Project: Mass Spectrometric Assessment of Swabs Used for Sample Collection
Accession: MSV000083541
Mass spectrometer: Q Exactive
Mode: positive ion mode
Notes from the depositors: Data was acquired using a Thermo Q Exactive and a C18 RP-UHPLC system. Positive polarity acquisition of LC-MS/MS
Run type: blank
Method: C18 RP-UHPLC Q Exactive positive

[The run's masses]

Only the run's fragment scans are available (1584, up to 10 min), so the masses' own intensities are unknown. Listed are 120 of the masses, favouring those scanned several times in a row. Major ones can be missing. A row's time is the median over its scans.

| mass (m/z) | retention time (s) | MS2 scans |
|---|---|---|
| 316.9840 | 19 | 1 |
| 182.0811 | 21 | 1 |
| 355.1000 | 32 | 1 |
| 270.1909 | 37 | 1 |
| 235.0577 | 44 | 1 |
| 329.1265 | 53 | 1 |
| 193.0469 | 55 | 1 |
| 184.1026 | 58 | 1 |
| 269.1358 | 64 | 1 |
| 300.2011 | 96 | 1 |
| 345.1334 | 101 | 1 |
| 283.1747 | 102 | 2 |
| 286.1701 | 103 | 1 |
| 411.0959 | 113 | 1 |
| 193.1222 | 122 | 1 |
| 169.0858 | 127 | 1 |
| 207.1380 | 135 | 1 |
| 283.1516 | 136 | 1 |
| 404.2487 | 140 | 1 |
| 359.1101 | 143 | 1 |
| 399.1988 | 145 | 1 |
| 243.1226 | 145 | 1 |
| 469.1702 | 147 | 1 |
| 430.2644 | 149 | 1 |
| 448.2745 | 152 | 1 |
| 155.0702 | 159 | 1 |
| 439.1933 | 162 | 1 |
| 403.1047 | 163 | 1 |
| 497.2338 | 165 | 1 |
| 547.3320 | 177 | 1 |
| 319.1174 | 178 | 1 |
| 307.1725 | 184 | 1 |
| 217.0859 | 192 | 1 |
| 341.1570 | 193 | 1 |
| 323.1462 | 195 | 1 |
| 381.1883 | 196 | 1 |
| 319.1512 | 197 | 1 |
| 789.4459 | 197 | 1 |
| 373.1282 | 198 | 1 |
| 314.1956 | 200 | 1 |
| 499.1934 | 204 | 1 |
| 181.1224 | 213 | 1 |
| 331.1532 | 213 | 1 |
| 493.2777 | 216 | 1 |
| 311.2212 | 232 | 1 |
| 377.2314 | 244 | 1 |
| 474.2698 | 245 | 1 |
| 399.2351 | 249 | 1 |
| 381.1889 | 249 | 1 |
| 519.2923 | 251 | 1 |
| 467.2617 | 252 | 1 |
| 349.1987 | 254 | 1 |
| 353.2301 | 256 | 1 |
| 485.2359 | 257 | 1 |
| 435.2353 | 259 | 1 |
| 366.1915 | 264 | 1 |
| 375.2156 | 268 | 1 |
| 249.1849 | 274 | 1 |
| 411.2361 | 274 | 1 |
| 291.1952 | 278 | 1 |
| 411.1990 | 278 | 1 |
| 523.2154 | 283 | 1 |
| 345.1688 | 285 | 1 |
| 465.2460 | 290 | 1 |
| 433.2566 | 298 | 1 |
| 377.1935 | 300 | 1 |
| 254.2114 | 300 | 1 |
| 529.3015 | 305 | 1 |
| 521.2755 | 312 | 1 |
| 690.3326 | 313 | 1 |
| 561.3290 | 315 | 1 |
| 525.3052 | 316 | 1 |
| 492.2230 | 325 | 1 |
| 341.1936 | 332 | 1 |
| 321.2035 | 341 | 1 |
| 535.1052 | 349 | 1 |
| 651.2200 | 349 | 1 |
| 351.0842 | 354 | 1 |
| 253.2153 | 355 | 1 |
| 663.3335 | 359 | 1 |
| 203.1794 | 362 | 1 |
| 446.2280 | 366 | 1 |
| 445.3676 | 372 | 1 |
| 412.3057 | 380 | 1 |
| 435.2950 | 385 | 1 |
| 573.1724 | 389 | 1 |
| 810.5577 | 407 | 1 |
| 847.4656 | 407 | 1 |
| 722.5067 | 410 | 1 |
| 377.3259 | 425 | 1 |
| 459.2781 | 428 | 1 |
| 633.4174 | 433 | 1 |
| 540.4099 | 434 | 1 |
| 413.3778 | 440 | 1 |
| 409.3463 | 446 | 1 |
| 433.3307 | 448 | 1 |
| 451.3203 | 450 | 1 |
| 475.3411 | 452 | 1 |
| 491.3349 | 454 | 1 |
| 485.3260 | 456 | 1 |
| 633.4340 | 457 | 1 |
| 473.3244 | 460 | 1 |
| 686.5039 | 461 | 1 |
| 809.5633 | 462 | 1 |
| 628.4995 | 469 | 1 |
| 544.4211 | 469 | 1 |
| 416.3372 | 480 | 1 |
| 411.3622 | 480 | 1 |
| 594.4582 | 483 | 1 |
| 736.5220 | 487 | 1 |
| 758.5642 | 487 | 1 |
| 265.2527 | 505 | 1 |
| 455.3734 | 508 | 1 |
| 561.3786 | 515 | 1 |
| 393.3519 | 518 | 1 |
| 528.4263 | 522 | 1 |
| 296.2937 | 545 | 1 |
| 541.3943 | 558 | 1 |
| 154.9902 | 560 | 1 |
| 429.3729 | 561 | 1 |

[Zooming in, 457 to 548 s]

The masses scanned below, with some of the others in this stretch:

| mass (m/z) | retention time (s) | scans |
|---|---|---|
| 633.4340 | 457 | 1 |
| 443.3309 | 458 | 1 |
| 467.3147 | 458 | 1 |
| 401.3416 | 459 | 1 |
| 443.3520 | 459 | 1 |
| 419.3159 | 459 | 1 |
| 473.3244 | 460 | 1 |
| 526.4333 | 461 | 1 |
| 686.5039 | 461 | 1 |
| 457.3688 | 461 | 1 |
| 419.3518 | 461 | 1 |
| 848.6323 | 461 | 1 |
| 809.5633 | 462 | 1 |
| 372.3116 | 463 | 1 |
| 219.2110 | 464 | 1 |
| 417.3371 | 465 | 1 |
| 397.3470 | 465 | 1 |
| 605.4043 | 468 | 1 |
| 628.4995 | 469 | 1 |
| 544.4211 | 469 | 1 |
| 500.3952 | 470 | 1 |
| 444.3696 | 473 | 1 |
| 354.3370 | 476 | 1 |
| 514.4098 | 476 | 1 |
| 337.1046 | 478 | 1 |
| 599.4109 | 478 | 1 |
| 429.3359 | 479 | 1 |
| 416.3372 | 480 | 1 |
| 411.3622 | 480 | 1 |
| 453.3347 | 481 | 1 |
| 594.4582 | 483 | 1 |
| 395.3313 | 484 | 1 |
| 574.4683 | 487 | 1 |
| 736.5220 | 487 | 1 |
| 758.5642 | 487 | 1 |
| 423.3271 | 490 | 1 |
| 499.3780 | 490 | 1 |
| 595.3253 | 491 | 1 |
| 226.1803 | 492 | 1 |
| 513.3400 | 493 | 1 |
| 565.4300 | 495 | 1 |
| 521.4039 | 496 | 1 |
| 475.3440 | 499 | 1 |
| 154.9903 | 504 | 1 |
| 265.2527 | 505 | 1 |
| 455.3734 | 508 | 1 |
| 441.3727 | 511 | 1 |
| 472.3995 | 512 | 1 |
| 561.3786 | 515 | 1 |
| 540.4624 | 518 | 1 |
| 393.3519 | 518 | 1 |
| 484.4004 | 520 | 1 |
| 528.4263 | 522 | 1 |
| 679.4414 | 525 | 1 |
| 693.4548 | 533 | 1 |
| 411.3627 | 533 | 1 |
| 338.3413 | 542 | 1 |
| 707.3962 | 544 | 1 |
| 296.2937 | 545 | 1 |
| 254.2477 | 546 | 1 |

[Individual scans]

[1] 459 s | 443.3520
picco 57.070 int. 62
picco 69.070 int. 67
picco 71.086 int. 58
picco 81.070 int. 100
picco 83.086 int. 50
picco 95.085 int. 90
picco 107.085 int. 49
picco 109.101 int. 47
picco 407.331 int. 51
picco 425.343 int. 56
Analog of Ergosterol peroxide (CC(C)C(C)C=CC(C)C1CCC2C1(C)CCC1C23C=CC2(CC(O)CCC12C)OO3); mass difference +14.0157, +CH2. 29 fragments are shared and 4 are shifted. That gives C29H46O3 ([M+H]+). The formula is firmer than the structure.
Fragment ions:
425.343 C29H45O2+ (loss of H2O)
407.331 C29H43O+ (loss of 2 H2O)
109.101 C8H13+
107.085 C8H11+
95.085 C7H11+
83.086 C6H11+
81.070 C6H9+
71.086 C5H11+
69.070 C5H9+
57.070 C4H9+

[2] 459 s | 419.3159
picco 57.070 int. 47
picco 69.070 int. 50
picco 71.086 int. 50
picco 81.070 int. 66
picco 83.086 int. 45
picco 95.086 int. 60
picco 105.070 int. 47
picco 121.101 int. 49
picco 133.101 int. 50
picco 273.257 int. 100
Tentative composition C26H43O4+. Confidence 0.63.
Fragment ions:
273.257 C20H33+
133.101 C10H13+
121.101 C9H13+
105.070 C8H9+
95.086 C7H11+
83.086 C6H11+
81.070 C6H9+
71.086 C5H11+
69.070 C5H9+
57.070 C4H9+

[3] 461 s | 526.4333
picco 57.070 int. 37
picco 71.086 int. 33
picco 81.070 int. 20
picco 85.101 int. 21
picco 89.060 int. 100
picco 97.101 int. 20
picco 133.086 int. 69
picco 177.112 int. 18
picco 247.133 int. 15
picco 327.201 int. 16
Ion C27H60NO8+, likely [M+NH4]+ of C27H56O8; structure open. Confidence 0.94. Class: Organooxygen compounds.
Fragment ions:
327.201 C14H31O8+
97.101 C7H13+
85.101 C6H13+
81.070 C6H9+
71.086 C5H11+
57.070 C4H9+

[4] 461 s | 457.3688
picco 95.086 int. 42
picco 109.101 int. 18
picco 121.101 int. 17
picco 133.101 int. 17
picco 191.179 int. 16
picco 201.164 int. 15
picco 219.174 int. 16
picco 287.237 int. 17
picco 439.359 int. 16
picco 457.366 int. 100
Ion C30H49O3+, likely [M+H]+ of C30H48O3; structure open. Confidence 0.84.
Fragment ions:
457.366 C30H49O3+ (precursor)
287.237 C20H31O+
219.174 C15H23O+
201.164 C15H21+
191.179 C14H23+
133.101 C10H13+
121.101 C9H13+
109.101 C8H13+
95.086 C7H11+

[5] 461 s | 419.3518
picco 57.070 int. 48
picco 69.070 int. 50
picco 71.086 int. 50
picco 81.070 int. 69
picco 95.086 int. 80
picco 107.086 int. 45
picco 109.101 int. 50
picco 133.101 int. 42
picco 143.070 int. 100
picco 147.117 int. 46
The ion is C27H47O3+. Confidence 1.00.
Fragment ions:
147.117 C11H15+
143.070 C7H11O3+
133.101 C10H13+
109.101 C8H13+
107.086 C8H11+
95.086 C7H11+
81.070 C6H9+
71.086 C5H11+
69.070 C5H9+
57.070 C4H9+

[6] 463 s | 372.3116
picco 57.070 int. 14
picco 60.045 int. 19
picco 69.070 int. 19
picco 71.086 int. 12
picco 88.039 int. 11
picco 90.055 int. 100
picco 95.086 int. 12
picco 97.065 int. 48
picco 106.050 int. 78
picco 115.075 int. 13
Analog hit: FA 18:1 amide of serine | [M+H]+ | delta +2.0157 | +H2. (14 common, 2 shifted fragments) Ion C21H42NO4+, neutral C21H41NO4. Treat the relationship as a lead only.
Fragment ions:
106.050 C3H8NO3+
97.065 C6H9O+
95.086 C7H11+
90.055 C3H8NO2+
88.039 C3H6NO2+
71.086 C5H11+
69.070 C5H9+
60.045 C2H6NO+
57.070 C4H9+

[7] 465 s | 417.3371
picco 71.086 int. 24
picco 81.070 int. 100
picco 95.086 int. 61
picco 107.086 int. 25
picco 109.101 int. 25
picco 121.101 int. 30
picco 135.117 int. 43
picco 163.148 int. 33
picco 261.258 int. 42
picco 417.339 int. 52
Level 3: related to the [M+H-H2O]+ ion of cholestan-6-oxo-3,5-diol (LMST01010126), CC(C)CCCC(C)C1CCC2C3CC(=O)C4(O)CC(O)CCC4(C)C3CCC12C, with +O (+15.9949 Da). (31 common, 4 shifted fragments) Ion formula C27H45O3+. Treat the relationship as a lead only.
Fragment ions:
417.339 C27H45O3+ (precursor)
163.148 C12H19+
135.117 C10H15+
121.101 C9H13+
109.101 C8H13+
107.086 C8H11+
95.086 C7H11+
81.070 C6H9+
71.086 C5H11+

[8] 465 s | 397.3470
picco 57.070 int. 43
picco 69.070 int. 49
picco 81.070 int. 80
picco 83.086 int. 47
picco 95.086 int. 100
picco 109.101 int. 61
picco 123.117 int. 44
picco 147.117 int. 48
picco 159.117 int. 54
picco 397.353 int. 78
C28H44O, [M+H]+: ergocalciferol or an isomer (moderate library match). C(C)(C=CC(C)C1CCC2C(=CC=C3CC(O)CCC3=C)CCCC21C)C(C)C. Class: Steroids and steroid derivatives.
Fragment ions:
159.117 C12H15+
147.117 C11H15+
123.117 C9H15+
109.101 C8H13+
95.086 C7H11+
83.086 C6H11+
81.070 C6H9+
69.070 C5H9+
57.070 C4H9+

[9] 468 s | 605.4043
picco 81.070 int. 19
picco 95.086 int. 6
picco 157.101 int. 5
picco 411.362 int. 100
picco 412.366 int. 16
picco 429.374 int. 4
Ion C35H57O8+, likely [M+H]+ of C35H56O8; structure open. Confidence 0.95. Class: Steroids and steroid derivatives.
Chance of each structure for C35H56O8 [M+H]+:
CCC(CCC(C)C1CCC2C3C(=O)C=C4CC(OC5OC(C(=O)O)C(O)C(O)C5O)CCC4(C)C3CCC12C)C(C)C (in silico): 15%
not listed: 85%
Fragment ions:
429.374 C29H49O2+
411.362 C29H47O+
157.101 C12H13+
95.086 C7H11+
81.070 C6H9+

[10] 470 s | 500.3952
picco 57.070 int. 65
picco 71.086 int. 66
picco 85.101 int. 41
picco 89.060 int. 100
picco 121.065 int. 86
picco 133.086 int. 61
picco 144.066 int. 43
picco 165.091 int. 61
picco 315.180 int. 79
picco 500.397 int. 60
The ion is C28H54NO6+. Confidence 0.96. Class: Benzene and substituted derivatives.
Fragment ions:
500.397 C28H54NO6+ (precursor)
315.180 C16H27O6+
165.091 C10H13O2+
121.065 C8H9O+
85.101 C6H13+
71.086 C5H11+
57.070 C4H9+

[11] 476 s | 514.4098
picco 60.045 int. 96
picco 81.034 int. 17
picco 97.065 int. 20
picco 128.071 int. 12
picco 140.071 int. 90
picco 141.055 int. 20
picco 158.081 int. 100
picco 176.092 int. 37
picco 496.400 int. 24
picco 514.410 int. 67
Tentative composition C29H56NO6+. Confidence 0.88.
Fragment ions:
514.410 C29H56NO6+ (precursor)
496.400 C29H54NO5+ (loss of H2O)
176.092 C7H14NO4+
158.081 C7H12NO3+
141.055 C7H9O3+
140.071 C7H10NO2+
128.071 C6H10NO2+
97.065 C6H9O+
81.034 C5H5O+
60.045 C2H6NO+

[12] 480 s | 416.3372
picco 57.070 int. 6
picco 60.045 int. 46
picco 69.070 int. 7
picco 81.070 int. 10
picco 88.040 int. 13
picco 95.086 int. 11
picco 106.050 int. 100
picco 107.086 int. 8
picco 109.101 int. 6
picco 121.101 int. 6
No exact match. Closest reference: 3-hydroxyhexadecanoyl serine, CCCCCCCCCCCCCC(O)CC(=O)NC(CO)C(=O)O ([M+H]+ 360.2744), shifted by +56.0626 (+C4H8). (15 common, 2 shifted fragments) Likely C23H45NO5, observed as [M+H]+. Most simply C4H8 more (longer chain), position undetermined. The link is tentative.
Fragment ions:
121.101 C9H13+
109.101 C8H13+
107.086 C8H11+
106.050 C3H8NO3+
95.086 C7H11+
88.040 C3H6NO2+
81.070 C6H9+
69.070 C5H9+
60.045 C2H6NO+
57.070 C4H9+

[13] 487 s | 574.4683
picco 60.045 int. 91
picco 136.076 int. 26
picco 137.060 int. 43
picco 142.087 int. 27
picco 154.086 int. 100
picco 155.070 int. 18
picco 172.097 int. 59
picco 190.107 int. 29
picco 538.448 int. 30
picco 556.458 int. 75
Ion C32H64NO7+; neutral C32H63NO7, RDBE 2; structure open.
Fragment ions:
556.458 C32H62NO6+ (loss of H2O)
538.448 C32H60NO5+ (loss of 2 H2O)
190.107 C8H16NO4+
172.097 C8H14NO3+
155.070 C8H11O3+
154.086 C8H12NO2+
142.087 C7H12NO2+
137.060 C8H9O2+
136.076 C8H10NO+
60.045 C2H6NO+

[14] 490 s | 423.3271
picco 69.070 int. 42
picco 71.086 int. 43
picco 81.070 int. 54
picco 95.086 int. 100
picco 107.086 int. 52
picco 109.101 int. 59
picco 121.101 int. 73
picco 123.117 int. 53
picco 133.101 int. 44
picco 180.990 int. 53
The ion is C29H43O2+. Confidence 1.00. Class: Prenol lipids.
Fragment ions:
133.101 C10H13+
123.117 C9H15+
121.101 C9H13+
109.101 C8H13+
107.086 C8H11+
95.086 C7H11+
81.070 C6H9+
71.086 C5H11+
69.070 C5H9+

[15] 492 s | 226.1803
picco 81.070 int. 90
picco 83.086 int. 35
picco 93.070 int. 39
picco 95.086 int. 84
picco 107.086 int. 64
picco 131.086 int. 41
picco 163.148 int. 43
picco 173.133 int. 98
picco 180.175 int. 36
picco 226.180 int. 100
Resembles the [M+H-H2O]+ spectrum of Brassylic acid (O=C(O)CCCCCCCCCCCC(=O)O, m/z 227.1642); the precursor differs by +HN -O. (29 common, 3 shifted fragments) That gives C13H24NO2+. Probably O replaced by NH (such as acid to amide); the site is not known. Treat the relationship as a lead only.
Fragment ions:
226.180 C13H24NO2+ (precursor)
180.175 C12H22N+ (loss of CH2O2)
173.133 C13H17+ (loss of 2 H2O + NH3)
163.148 C12H19+ (loss of CH5NO2)
131.086 C10H11+
107.086 C8H11+
95.086 C7H11+
93.070 C7H9+
83.086 C6H11+
81.070 C6H9+

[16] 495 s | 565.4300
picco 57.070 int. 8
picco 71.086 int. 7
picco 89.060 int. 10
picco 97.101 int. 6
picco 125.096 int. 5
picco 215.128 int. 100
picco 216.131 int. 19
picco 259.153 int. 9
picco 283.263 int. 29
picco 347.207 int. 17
Tentative composition C30H61O9+. Confidence 0.68.
Chance of each structure:
Polidocanol, CCCCCCCCCCCCOCCOCCOCCOCCOCCOCCOCCOCCOCCO as [M+H-H2O]+: 26%
CCCCCCCCCCCCCCCC(=O)OCCOCCOCCOCCOCCOCCOCCO as [M+H]+: 6%
not listed: 68%
Fragment ions:
283.263 C18H35O2+
259.153 C13H23O5+
215.128 C11H19O4+
125.096 C8H13O+
97.101 C7H13+
89.060 C4H9O2+
71.086 C5H11+
57.070 C4H9+

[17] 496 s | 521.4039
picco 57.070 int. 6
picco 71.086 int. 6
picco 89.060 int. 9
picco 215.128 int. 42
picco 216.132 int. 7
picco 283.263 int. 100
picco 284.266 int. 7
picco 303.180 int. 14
Ion C28H57O8+, likely [M+H]+ of C28H56O8; structure open. Confidence 0.94.
Chance of each structure for C28H56O8 [M+H]+:
CCCCCCCCCCCCCCCC(=O)OCCOCCOCCOCCOCCOCCO: 53%
not listed: 47%
Fragment ions:
283.263 C18H35O2+
215.128 C11H19O4+
71.086 C5H11+
57.070 C4H9+

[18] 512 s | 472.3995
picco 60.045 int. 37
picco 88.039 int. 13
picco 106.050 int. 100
The ion is C27H54NO5+. Confidence 0.99.
Fragment ions:
106.050 C3H8NO3+
88.039 C3H6NO2+
60.045 C2H6NO+

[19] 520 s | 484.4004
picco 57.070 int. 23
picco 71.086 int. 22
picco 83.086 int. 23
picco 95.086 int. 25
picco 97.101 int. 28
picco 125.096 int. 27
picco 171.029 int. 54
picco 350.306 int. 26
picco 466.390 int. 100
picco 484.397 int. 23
Losses from the precursor: H2O to 466.390. Small ions: 125.096 C8H13O+, 97.101 C7H13+, 95.086 C7H11+, 83.086 C6H11+, 71.086 C5H11+, 57.070 C4H9+.

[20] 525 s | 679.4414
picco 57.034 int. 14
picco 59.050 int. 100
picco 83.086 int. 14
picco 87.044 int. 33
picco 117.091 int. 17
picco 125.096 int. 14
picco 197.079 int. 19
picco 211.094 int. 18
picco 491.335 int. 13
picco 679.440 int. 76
Tentative composition C36H64NaO10+.
Fragment ions:
679.440 C36H64NaO10+ (precursor)
211.094 C9H16NaO4+
197.079 C8H14NaO4+
125.096 C8H13O+
117.091 C6H13O2+
87.044 C4H7O2+
83.086 C6H11+
59.050 C3H7O+
57.034 C3H5O+

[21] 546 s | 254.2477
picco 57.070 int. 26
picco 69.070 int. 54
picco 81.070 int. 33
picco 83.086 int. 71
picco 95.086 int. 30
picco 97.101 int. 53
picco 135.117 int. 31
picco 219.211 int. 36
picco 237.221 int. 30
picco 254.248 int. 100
Ion C16H32NO+, likely [M+H]+ of C16H31NO; structure open. Confidence 0.75. Class: Fatty Acyls.
Fragment ions:
254.248 C16H32NO+ (precursor)
237.221 C16H29O+ (loss of NH3)
219.211 C16H27+ (loss of H2O + NH3)
135.117 C10H15+
97.101 C7H13+
95.086 C7H11+
83.086 C6H11+
81.070 C6H9+
69.070 C5H9+
57.070 C4H9+

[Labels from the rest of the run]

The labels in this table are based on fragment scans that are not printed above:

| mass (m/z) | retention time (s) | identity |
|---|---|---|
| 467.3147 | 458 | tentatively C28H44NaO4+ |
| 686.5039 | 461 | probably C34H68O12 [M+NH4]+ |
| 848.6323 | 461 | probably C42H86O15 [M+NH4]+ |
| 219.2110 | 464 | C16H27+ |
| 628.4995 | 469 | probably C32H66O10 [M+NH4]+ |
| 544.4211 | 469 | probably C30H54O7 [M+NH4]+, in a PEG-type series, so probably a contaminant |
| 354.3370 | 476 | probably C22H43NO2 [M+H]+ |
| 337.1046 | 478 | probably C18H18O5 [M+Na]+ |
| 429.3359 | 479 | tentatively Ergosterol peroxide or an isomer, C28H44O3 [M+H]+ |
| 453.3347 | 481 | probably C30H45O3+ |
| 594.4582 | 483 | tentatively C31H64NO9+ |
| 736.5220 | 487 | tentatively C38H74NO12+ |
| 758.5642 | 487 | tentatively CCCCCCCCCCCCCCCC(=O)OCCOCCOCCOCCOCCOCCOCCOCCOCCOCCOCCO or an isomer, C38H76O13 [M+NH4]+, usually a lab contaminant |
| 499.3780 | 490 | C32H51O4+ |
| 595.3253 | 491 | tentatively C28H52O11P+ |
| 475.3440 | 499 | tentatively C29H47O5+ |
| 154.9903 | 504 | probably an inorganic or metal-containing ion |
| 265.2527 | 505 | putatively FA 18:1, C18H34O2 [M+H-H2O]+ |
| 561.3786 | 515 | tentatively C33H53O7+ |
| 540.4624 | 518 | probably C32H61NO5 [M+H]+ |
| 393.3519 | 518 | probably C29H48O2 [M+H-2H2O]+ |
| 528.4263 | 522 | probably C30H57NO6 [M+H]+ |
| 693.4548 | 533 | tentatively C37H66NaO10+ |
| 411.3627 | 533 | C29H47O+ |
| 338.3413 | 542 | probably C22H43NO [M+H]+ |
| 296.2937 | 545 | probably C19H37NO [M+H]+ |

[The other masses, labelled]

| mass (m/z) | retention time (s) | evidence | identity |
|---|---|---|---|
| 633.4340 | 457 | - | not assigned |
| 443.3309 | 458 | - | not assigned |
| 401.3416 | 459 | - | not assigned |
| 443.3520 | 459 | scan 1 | probably C29H46O3 [M+H]+ |
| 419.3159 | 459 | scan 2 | tentatively C26H43O4+ |
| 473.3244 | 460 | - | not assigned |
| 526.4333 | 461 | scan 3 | probably C27H56O8 [M+NH4]+ |
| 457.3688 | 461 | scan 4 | probably C30H48O3 [M+H]+ |
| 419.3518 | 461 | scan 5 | C27H47O3+ |
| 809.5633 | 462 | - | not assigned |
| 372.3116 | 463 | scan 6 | probably C21H41NO4 [M+H]+ |
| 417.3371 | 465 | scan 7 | C27H45O3+ |
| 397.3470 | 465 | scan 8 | tentatively ergocalciferol or an isomer, C28H44O [M+H]+ |
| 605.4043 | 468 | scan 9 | probably C35H56O8 [M+H]+ |
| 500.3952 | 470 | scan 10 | C28H54NO6+, in a PEG-type series, so probably a contaminant |
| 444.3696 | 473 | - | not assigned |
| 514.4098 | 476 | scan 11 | tentatively C29H56NO6+ |
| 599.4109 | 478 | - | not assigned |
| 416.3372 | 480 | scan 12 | probably C23H45NO5 [M+H]+ |
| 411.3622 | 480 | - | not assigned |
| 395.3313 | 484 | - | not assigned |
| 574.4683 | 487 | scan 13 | C32H64NO7+ |
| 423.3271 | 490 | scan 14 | C29H43O2+ |
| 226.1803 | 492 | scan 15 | C13H24NO2+ |
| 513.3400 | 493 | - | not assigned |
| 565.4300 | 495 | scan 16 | tentatively C30H61O9+ |
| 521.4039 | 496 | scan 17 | probably C28H56O8 [M+H]+ |
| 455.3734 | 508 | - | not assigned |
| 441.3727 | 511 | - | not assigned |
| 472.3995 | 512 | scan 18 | C27H54NO5+ |
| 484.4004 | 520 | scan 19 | not assigned |
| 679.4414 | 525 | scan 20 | tentatively C36H64NaO10+ |
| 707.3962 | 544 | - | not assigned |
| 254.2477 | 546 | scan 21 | probably C16H31NO [M+H]+ |